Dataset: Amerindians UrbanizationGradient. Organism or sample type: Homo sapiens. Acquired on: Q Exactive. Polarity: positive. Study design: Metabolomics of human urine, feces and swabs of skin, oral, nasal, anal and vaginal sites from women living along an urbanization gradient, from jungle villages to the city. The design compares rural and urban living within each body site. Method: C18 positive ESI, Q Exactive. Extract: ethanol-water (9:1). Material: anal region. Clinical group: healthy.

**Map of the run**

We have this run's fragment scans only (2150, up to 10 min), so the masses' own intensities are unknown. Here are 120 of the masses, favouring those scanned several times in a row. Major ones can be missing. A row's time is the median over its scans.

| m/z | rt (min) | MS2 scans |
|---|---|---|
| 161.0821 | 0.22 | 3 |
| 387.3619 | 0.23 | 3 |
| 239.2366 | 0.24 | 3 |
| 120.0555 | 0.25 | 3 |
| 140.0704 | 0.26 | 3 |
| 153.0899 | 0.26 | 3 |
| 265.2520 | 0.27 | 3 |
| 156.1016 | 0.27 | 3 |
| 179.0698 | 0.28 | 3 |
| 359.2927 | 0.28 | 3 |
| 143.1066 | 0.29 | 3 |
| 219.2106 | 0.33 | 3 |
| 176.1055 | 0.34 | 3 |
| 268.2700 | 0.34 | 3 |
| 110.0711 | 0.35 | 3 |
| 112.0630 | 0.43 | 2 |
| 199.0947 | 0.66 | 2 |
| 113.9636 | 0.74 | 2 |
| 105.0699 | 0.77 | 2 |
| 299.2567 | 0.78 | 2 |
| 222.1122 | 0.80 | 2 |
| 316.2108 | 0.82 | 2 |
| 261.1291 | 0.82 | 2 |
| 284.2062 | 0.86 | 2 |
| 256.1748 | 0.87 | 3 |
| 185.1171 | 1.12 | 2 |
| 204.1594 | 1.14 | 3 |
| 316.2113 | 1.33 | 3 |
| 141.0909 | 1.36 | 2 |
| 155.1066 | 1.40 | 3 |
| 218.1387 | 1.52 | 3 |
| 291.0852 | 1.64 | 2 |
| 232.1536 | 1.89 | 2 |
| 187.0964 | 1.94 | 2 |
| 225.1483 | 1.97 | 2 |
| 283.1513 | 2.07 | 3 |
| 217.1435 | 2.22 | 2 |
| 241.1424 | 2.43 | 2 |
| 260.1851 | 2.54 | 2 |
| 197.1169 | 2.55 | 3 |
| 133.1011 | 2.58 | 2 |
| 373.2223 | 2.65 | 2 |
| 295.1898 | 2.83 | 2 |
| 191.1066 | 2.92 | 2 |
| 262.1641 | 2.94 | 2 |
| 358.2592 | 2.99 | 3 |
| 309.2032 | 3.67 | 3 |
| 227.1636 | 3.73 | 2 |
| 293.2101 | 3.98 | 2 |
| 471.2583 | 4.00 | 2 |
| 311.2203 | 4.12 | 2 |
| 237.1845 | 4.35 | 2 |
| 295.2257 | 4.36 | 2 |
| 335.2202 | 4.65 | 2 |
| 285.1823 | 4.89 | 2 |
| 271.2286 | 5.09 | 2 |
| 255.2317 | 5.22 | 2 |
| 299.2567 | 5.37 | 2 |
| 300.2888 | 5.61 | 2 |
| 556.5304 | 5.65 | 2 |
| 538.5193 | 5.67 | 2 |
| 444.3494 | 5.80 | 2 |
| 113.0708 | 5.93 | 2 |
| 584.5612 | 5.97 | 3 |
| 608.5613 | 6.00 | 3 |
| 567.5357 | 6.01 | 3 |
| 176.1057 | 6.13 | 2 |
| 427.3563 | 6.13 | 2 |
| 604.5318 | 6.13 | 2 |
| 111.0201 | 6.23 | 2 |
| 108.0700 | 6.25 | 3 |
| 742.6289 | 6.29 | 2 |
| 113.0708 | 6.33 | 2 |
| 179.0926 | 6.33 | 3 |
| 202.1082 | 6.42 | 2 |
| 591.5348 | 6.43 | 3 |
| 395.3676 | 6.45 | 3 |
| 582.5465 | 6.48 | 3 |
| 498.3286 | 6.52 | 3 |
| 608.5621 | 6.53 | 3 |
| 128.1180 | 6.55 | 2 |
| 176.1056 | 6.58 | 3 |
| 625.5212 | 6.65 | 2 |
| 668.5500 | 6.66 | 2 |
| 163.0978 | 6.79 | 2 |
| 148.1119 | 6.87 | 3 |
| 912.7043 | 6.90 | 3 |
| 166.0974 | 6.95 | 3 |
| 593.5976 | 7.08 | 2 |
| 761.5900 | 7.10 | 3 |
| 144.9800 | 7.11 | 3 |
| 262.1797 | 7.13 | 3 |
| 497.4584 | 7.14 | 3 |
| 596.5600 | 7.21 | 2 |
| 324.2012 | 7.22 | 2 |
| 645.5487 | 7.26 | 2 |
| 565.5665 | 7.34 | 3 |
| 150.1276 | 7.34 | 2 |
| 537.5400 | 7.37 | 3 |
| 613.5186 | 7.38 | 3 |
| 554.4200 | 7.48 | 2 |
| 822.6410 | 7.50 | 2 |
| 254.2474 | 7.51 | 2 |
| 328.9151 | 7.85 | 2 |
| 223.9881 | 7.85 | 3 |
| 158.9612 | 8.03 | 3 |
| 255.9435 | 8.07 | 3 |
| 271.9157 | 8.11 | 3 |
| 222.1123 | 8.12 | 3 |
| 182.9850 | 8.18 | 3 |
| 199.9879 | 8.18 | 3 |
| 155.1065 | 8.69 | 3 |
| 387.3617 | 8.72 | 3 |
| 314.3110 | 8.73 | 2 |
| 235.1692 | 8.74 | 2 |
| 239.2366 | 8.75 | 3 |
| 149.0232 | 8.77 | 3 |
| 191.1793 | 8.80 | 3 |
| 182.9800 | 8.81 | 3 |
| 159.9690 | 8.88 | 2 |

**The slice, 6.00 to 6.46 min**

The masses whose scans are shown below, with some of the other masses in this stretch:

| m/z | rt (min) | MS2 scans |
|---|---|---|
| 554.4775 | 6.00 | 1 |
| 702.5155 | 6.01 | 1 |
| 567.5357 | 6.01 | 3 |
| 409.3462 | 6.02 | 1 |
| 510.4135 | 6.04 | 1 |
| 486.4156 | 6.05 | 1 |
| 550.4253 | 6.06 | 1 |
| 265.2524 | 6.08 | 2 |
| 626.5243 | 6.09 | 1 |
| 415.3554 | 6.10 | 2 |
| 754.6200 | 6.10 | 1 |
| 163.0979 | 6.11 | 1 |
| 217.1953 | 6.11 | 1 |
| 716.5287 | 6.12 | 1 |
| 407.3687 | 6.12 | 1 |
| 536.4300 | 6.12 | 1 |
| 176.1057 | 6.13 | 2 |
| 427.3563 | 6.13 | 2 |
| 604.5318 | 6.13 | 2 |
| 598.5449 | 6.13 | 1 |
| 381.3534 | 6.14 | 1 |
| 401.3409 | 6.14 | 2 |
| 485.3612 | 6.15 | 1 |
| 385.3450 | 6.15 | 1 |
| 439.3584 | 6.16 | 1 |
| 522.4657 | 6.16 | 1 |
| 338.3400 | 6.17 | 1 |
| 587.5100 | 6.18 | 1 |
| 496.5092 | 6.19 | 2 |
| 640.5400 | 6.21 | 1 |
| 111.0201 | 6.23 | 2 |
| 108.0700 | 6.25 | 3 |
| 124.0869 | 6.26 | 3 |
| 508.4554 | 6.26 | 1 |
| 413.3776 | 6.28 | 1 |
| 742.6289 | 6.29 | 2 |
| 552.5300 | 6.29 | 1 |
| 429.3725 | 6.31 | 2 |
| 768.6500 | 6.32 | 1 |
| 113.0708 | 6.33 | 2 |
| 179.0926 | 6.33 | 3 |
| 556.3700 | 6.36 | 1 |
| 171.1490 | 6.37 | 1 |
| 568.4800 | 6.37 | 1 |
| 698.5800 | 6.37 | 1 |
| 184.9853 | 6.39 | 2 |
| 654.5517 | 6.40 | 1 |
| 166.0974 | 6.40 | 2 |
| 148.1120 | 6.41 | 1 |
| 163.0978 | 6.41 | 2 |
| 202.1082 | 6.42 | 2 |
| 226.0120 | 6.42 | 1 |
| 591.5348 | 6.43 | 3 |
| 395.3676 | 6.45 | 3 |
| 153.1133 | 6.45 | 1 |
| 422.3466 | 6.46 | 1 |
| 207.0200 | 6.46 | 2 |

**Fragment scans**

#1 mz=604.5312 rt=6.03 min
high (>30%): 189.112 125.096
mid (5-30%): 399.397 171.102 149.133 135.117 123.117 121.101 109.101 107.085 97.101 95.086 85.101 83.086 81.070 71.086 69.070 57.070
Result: Ranked ion formulas (unconfirmed): C38H70NO4+, score 0.54. If right, neutral C38H66O4, [M+NH4]+. Assuming C38H70NO4+: peaks explained: 399.397 C29H51+, 189.112 C9H17O4+, 171.102 C9H15O3+, 149.133 C11H17+, 135.117 C10H15+, 125.096 C8H13O+, 123.117 C9H15+, 109.101 C8H13+, 107.085 C8H11+, 97.101 C7H13+, 95.086 C7H11+, 85.101 C6H13+, 83.086 C6H11+, 81.070 C6H9+, 71.086 C5H11+, 69.070 C5H9+, 57.070 C4H9+. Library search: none.

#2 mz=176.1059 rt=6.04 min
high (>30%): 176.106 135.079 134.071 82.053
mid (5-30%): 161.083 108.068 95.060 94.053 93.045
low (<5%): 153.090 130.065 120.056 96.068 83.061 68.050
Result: No formula scored well. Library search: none.

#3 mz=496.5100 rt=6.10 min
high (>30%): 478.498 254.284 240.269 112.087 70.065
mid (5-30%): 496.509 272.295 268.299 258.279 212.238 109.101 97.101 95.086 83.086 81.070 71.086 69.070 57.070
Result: Ion C32H66NO2+, likely [M+H]+ of C32H65NO2; structure open.
Peak assignments: 496.509 C32H66NO2+ precursor; 478.498 C32H64NO+ (H2O lost); 272.295 C17H38NO+; 268.299 C18H38N+; 258.279 C16H36NO+; 254.284 C17H36N+; 240.269 C16H34N+; 212.238 C14H30N+; 109.101 C8H13+; 97.101 C7H13+; 95.086 C7H11+; 83.086 C6H11+; 81.070 C6H9+; 71.086 C5H11+; 70.065 C4H8N+; 69.070 C5H9+; 57.070 C4H9+

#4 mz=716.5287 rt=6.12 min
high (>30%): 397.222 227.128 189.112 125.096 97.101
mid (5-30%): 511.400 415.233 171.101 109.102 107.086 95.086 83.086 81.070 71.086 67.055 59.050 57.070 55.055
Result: Tentative composition C39H74NO10+.
Peak assignments: 511.400 C30H55O6+; 415.233 C21H35O8+; 227.128 C12H19O4+; 189.112 C9H17O4+; 171.101 C9H15O3+; 125.096 C8H13O+; 109.102 C8H13+; 107.086 C8H11+; 97.101 C7H13+; 95.086 C7H11+; 83.086 C6H11+; 81.070 C6H9+; 71.086 C5H11+; 67.055 C5H7+; 59.050 C3H7O+; 57.070 C4H9+; 55.055 C4H7+

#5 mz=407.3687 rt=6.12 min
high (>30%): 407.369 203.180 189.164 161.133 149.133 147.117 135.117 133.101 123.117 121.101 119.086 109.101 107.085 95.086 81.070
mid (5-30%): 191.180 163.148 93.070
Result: The ion is C30H47+.
Peak assignments: 407.369 C30H47+ precursor; 203.180 C15H23+; 191.180 C14H23+; 189.164 C14H21+; 163.148 C12H19+; 161.133 C12H17+; 149.133 C11H17+; 147.117 C11H15+; 135.117 C10H15+; 123.117 C9H15+; 119.086 C9H11+; 109.101 C8H13+; 107.085 C8H11+; 95.086 C7H11+; 93.070 C7H9+; 81.070 C6H9+

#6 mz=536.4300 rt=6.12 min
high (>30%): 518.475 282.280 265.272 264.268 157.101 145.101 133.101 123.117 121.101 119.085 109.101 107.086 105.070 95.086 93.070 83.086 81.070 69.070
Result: Tentative composition C32H58NO5+. A better scan would help confirm this.
Peak assignments: 282.280 C18H36NO+; 264.268 C18H34N+; 157.101 C12H13+; 145.101 C11H13+; 123.117 C9H15+; 119.085 C9H11+; 109.101 C8H13+; 107.086 C8H11+; 105.070 C8H9+; 95.086 C7H11+; 93.070 C7H9+; 83.086 C6H11+; 81.070 C6H9+; 69.070 C5H9+

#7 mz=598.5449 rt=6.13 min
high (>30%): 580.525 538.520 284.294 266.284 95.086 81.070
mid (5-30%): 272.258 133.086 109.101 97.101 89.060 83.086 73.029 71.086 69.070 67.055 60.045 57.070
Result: Probably Cer 36:1;O4, C36H71NO5, as [M+H]+.
Peak assignments: 538.520 C34H68NO3+ (C2H4O2 lost); 284.294 C18H38NO+; 272.258 C16H34NO2+; 266.284 C18H36N+; 109.101 C8H13+; 97.101 C7H13+; 95.086 C7H11+; 83.086 C6H11+; 81.070 C6H9+; 73.029 C3H5O2+; 71.086 C5H11+; 69.070 C5H9+; 67.055 C5H7+; 60.045 C2H6NO+; 57.070 C4H9+

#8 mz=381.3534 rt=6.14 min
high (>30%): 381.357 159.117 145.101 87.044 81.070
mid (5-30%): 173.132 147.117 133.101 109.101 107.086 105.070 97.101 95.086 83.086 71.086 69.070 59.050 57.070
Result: Tentative composition C28H45+. A better scan would help confirm this.
Peak assignments: 173.132 C13H17+; 159.117 C12H15+; 147.117 C11H15+; 145.101 C11H13+; 109.101 C8H13+; 107.086 C8H11+; 105.070 C8H9+; 97.101 C7H13+; 95.086 C7H11+; 83.086 C6H11+; 81.070 C6H9+; 71.086 C5H11+; 69.070 C5H9+; 57.070 C4H9+

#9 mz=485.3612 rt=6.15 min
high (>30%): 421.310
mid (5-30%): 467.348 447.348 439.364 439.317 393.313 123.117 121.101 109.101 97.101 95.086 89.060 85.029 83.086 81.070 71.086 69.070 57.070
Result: Tentative composition C29H50NaO4+. This ion alone may not settle the call.
Peak assignments: 467.348 C29H48NaO3+ (H2O lost); 447.348 C28H47O4+ (CH3Na lost); 439.317 C27H44NaO3+ (C2H6O lost); 123.117 C9H15+; 109.101 C8H13+; 97.101 C7H13+; 95.086 C7H11+; 85.029 C4H5O2+; 83.086 C6H11+; 81.070 C6H9+; 71.086 C5H11+; 69.070 C5H9+; 57.070 C4H9+

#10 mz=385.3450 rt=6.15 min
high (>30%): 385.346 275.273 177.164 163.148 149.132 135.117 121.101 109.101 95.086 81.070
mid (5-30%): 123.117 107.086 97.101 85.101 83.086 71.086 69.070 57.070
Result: The ion is C27H45O+.
Peak assignments: 385.346 C27H45O+ precursor; 275.273 C20H35+ (C7H10O lost); 177.164 C13H21+; 163.148 C12H19+; 149.132 C11H17+; 135.117 C10H15+; 123.117 C9H15+; 109.101 C8H13+; 107.086 C8H11+; 97.101 C7H13+; 95.086 C7H11+; 85.101 C6H13+; 83.086 C6H11+; 81.070 C6H9+; 71.086 C5H11+; 69.070 C5H9+; 57.070 C4H9+

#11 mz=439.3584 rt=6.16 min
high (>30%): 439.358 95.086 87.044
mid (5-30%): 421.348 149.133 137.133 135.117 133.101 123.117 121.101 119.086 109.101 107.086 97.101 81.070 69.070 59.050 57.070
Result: The ion is C30H47O2+.
Peak assignments: 439.358 C30H47O2+ precursor; 421.348 C30H45O+ (H2O lost); 149.133 C11H17+; 137.133 C10H17+; 135.117 C10H15+; 123.117 C9H15+; 119.086 C9H11+; 109.101 C8H13+; 107.086 C8H11+; 97.101 C7H13+; 95.086 C7H11+; 87.044 C4H7O2+; 81.070 C6H9+; 69.070 C5H9+; 59.050 C3H7O+; 57.070 C4H9+

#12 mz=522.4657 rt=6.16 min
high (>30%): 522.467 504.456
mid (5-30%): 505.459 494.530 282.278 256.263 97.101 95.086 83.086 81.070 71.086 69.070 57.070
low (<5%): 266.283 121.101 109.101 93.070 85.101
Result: Tentative composition C36H60NO+.
Peak assignments: 522.467 C36H60NO+ precursor; 504.456 C36H58N+ (H2O lost); 282.278 C18H36NO+; 266.283 C18H36N+; 256.263 C16H34NO+; 109.101 C8H13+; 97.101 C7H13+; 95.086 C7H11+; 93.070 C7H9+; 85.101 C6H13+; 83.086 C6H11+; 81.070 C6H9+; 71.086 C5H11+; 69.070 C5H9+; 57.070 C4H9+

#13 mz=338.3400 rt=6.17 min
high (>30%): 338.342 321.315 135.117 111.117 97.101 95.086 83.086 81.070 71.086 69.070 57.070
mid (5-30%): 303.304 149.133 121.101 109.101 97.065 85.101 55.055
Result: Ion C22H44NO+, likely [M+H]+ of C22H43NO; structure open.
Peak assignments: 338.342 C22H44NO+ precursor; 321.315 C22H41O+ (NH3 lost); 303.304 C22H39+ (H2O + NH3 lost); 149.133 C11H17+; 135.117 C10H15+; 111.117 C8H15+; 109.101 C8H13+; 97.101 C7H13+; 97.065 C6H9O+; 95.086 C7H11+; 85.101 C6H13+; 83.086 C6H11+; 81.070 C6H9+; 71.086 C5H11+; 69.070 C5H9+; 57.070 C4H9+; 55.055 C4H7+

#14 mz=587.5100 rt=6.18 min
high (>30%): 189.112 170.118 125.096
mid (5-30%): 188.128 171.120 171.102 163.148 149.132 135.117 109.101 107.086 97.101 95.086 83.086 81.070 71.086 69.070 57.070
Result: Fragments with one fitting formula: 163.148 C12H19+, 149.132 C11H17+, 135.117 C10H15+, 109.101 C8H13+, 107.086 C8H11+, 97.101 C7H13+, 95.086 C7H11+, 83.086 C6H11+, 81.070 C6H9+, 71.086 C5H11+, 69.070 C5H9+, 57.070 C4H9+. Ranked ion formulas (unconfirmed): C32H67N4O5+, score 0.15. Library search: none.

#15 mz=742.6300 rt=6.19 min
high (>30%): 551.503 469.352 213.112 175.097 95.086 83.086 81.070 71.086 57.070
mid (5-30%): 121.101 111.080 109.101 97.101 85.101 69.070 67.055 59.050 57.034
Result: Fragments with one fitting formula: 109.101 C8H13+, 97.101 C7H13+, 95.086 C7H11+, 85.101 C6H13+, 83.086 C6H11+, 81.070 C6H9+, 71.086 C5H11+, 69.070 C5H9+, 67.055 C5H7+, 59.050 C3H7O+, 57.070 C4H9+, 57.034 C3H5O+. Ranked ion formulas (unconfirmed): C42H84N3O7+, score 0.08. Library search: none.

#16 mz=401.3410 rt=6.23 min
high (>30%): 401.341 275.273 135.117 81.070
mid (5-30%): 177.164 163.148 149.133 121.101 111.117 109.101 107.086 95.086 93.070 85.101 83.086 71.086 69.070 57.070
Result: The ion is C27H45O2+.
Peak assignments: 401.341 C27H45O2+ precursor; 275.273 C20H35+ (C7H10O2 lost); 177.164 C13H21+; 163.148 C12H19+; 149.133 C11H17+; 135.117 C10H15+; 111.117 C8H15+; 109.101 C8H13+; 107.086 C8H11+; 95.086 C7H11+; 93.070 C7H9+; 85.101 C6H13+; 83.086 C6H11+; 81.070 C6H9+; 71.086 C5H11+; 69.070 C5H9+; 57.070 C4H9+

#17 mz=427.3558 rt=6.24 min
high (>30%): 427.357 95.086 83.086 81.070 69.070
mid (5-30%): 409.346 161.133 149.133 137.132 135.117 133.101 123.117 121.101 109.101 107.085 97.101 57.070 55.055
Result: Ion C29H47O2+, likely [M+H]+ of C29H46O2; structure open.
Possible structures for C29H46O2 [M+H]+ (probability): 6-Hydroxystigmasta-4,22-dien-3-one, CCC(C=CC(C)C1CCC2C3CC(O)C4=CC(=O)CCC4(C)C3CCC12C)C(C)C 0.10; 7-Oxostigmasterol, CCC(C=CC(C)C1CCC2C3C(=O)C=C4CC(O)CCC4(C)C3CCC12C)C(C)C 0.10; CCC(C=CC(C)C1CCC2C3CC(=O)C4CC5OC5CC4(C)C3CCC12C)C(C)C 0.07; CCC(C=CC(C)C1CCC2C3CC=C4CC(O)CC(=O)C4(C)C3CCC12C)C(C)C 0.04; none of these 0.69
Peak assignments: 427.357 C29H47O2+ precursor; 409.346 C29H45O+ (H2O lost); 161.133 C12H17+; 149.133 C11H17+; 137.132 C10H17+; 135.117 C10H15+; 123.117 C9H15+; 109.101 C8H13+; 107.085 C8H11+; 97.101 C7H13+; 95.086 C7H11+; 83.086 C6H11+; 81.070 C6H9+; 69.070 C5H9+; 57.070 C4H9+; 55.055 C4H7+

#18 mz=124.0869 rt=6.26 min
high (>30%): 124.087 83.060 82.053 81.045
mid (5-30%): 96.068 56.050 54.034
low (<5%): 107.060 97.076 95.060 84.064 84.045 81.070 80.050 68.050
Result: The ion is C6H10N3+.
Peak assignments: 124.087 C6H10N3+ precursor; 107.060 C6H7N2+ (NH3 lost); 97.076 C5H9N2+ (HCN lost); 95.060 C5H7N2+ (CH3N lost); 83.060 C4H7N2+ (C2H3N lost); 81.045 C4H5N2+ (C2H5N lost); 68.050 C4H6N+ (C2H4N2 lost); 56.050 C3H6N+ (C3H4N2 lost); 54.034 C3H4N+ (C3H6N2 lost)

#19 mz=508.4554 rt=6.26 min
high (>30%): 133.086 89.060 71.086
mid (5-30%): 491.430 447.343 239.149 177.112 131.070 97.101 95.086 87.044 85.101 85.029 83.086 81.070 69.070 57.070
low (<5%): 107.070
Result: Ion C28H62NO6+, likely [M+NH4]+ of C28H58O6; structure open. Class: Organooxygen compounds.
Possible structures for C28H58O6 [M+NH4]+ (probability): 2-[2-[2-[2-(2-octadecoxyethoxy)ethoxy]ethoxy]ethoxy]ethanol, CCCCCCCCCCCCCCCCCCOCCOCCOCCOCCOCCO 0.49; none of these 0.51
Peak assignments: 491.430 C28H59O6+ (NH3 lost); 239.149 C10H23O6+; 131.070 C6H11O3+; 97.101 C7H13+; 95.086 C7H11+; 87.044 C4H7O2+; 85.101 C6H13+; 85.029 C4H5O2+; 83.086 C6H11+; 81.070 C6H9+; 71.086 C5H11+; 69.070 C5H9+; 57.070 C4H9+

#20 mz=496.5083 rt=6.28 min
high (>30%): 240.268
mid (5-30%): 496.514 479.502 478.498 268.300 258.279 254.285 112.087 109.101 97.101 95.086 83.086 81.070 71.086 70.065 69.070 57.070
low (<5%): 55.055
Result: Ion C32H66NO2+, likely [M+H]+ of C32H65NO2; structure open.
Peak assignments: 496.514 C32H66NO2+ precursor; 478.498 C32H64NO+ (H2O lost); 268.300 C18H38N+; 258.279 C16H36NO+; 254.285 C17H36N+; 240.268 C16H34N+; 109.101 C8H13+; 97.101 C7H13+; 95.086 C7H11+; 83.086 C6H11+; 81.070 C6H9+; 71.086 C5H11+; 70.065 C4H8N+; 69.070 C5H9+; 57.070 C4H9+; 55.055 C4H7+

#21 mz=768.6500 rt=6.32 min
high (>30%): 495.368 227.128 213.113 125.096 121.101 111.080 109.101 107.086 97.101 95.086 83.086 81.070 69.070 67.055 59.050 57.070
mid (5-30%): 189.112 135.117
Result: Fragments with one fitting formula: 135.117 C10H15+, 109.101 C8H13+, 107.086 C8H11+, 97.101 C7H13+, 95.086 C7H11+, 83.086 C6H11+, 81.070 C6H9+, 69.070 C5H9+, 67.055 C5H7+, 59.050 C3H7O+, 57.070 C4H9+. No formula scored well. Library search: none.

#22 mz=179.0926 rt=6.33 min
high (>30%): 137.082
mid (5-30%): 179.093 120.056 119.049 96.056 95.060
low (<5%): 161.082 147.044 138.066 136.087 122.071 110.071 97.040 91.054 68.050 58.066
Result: The ion is C8H11N4O+.
Peak assignments: 179.093 C8H11N4O+ precursor; 137.082 C6H9N4+ (C2H2O lost); 120.056 C6H6N3+ (C2H5NO lost); 110.071 C5H8N3+ (C3H3NO lost); 96.056 C4H6N3+ (C4H5NO lost); 95.060 C5H7N2+ (C3H4N2O lost)

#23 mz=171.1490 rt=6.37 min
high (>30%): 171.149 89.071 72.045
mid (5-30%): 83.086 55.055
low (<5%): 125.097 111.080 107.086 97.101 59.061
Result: Ion C9H19N2O+, likely [M+H]+ of C9H18N2O; structure open.
Possible structures for C9H18N2O [M+H]+ (probability): 3-Cyclohexyl-1,1-dimethylurea, CN(C)C(=O)NC1CCCCC1 0.28; none of these 0.72
Peak assignments: 171.149 C9H19N2O+ precursor; 89.071 C3H9N2O+ (C6H10 lost); 83.086 C6H11+ (C3H8N2O lost); 72.045 C3H6NO+ (C6H13N lost); 55.055 C4H7+ (C5H12N2O lost)

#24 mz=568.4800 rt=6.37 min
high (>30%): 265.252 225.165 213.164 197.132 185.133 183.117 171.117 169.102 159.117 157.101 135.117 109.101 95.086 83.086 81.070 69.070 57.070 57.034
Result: Fragments with one fitting formula: 171.117 C13H15+, 169.102 C13H13+, 159.117 C12H15+, 157.101 C12H13+, 135.117 C10H15+, 109.101 C8H13+, 95.086 C7H11+, 83.086 C6H11+, 81.070 C6H9+, 69.070 C5H9+, 57.070 C4H9+, 57.034 C3H5O+. No formula scored well. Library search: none.

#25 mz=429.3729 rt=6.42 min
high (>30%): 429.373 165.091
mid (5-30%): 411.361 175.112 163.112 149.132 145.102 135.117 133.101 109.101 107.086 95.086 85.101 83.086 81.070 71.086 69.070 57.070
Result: The ion is C29H49O2+. Class: Steroids and steroid derivatives.
Peak assignments: 429.373 C29H49O2+ precursor; 411.361 C29H47O+ (H2O lost); 175.112 C12H15O+; 165.091 C10H13O2+; 163.112 C11H15O+; 149.132 C11H17+; 145.102 C11H13+; 135.117 C10H15+; 109.101 C8H13+; 107.086 C8H11+; 95.086 C7H11+; 85.101 C6H13+; 83.086 C6H11+; 81.070 C6H9+; 71.086 C5H11+; 69.070 C5H9+; 57.070 C4H9+

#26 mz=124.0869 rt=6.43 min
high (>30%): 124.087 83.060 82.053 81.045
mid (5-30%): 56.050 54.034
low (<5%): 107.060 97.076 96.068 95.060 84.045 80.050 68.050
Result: The ion is C6H10N3+.
Peak assignments: 124.087 C6H10N3+ precursor; 107.060 C6H7N2+ (NH3 lost); 97.076 C5H9N2+ (HCN lost); 95.060 C5H7N2+ (CH3N lost); 83.060 C4H7N2+ (C2H3N lost); 81.045 C4H5N2+ (C2H5N lost); 68.050 C4H6N+ (C2H4N2 lost); 56.050 C3H6N+ (C3H4N2 lost); 54.034 C3H4N+ (C3H6N2 lost)

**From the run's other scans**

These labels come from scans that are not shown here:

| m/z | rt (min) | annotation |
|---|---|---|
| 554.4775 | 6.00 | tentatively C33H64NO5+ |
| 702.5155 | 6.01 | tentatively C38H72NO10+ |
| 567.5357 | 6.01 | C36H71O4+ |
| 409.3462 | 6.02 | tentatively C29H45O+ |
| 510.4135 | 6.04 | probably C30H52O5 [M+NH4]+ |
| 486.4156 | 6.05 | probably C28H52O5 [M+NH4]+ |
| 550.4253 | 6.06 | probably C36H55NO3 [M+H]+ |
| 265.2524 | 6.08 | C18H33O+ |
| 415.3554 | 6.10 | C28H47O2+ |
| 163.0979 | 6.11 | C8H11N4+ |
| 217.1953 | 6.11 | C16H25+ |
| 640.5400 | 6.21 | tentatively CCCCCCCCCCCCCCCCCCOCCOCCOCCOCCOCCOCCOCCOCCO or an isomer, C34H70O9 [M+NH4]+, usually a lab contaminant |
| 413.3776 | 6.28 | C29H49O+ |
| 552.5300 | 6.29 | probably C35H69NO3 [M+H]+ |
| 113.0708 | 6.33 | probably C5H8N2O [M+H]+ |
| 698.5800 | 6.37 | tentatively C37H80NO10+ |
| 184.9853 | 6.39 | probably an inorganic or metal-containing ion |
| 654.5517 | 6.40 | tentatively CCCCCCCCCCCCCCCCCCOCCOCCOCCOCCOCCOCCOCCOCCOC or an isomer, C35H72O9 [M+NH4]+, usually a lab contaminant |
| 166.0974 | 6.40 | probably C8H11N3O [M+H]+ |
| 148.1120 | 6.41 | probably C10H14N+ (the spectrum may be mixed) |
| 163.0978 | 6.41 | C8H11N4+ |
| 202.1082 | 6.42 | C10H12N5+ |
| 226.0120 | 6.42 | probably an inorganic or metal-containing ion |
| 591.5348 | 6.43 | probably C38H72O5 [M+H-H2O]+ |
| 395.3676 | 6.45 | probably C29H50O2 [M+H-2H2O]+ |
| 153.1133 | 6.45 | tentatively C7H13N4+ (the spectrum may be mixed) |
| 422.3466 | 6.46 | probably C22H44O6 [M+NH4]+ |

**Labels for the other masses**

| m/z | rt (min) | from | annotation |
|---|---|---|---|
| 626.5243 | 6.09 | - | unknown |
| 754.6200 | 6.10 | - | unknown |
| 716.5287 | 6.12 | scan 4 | tentatively C39H74NO10+ |
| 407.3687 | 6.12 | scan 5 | C30H47+ |
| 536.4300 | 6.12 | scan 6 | tentatively C32H58NO5+ |
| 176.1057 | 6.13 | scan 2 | unknown |
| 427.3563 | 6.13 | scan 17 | probably C29H46O2 [M+H]+ |
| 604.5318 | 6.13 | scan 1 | unknown |
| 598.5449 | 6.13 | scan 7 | likely Cer 36:1;O4, C36H71NO5 [M+H]+ |
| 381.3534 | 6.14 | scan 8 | tentatively C28H45+ |
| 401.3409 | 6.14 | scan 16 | C27H45O2+ |
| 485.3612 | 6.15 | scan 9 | tentatively C29H50NaO4+ |
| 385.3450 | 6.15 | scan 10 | C27H45O+ |
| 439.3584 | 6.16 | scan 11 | C30H47O2+ |
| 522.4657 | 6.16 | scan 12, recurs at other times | tentatively C36H60NO+ (perhaps background, or a peak's tail) |
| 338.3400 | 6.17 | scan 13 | probably C22H43NO [M+H]+ |
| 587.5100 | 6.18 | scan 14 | unknown |
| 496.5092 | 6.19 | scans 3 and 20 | probably C32H65NO2 [M+H]+ |
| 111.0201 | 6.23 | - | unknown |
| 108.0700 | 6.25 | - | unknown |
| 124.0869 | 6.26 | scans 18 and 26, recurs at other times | C6H10N3+ (perhaps background, or a peak's tail) |
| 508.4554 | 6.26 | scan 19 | probably C28H58O6 [M+NH4]+ |
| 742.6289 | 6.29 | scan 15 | unknown |
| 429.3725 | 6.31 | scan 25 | C29H49O2+ |
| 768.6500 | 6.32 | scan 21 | unknown |
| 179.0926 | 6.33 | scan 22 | C8H11N4O+ |
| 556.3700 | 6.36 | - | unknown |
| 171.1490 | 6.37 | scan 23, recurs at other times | probably C9H18N2O [M+H]+ (perhaps background, or a peak's tail) |
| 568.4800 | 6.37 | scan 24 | unknown |
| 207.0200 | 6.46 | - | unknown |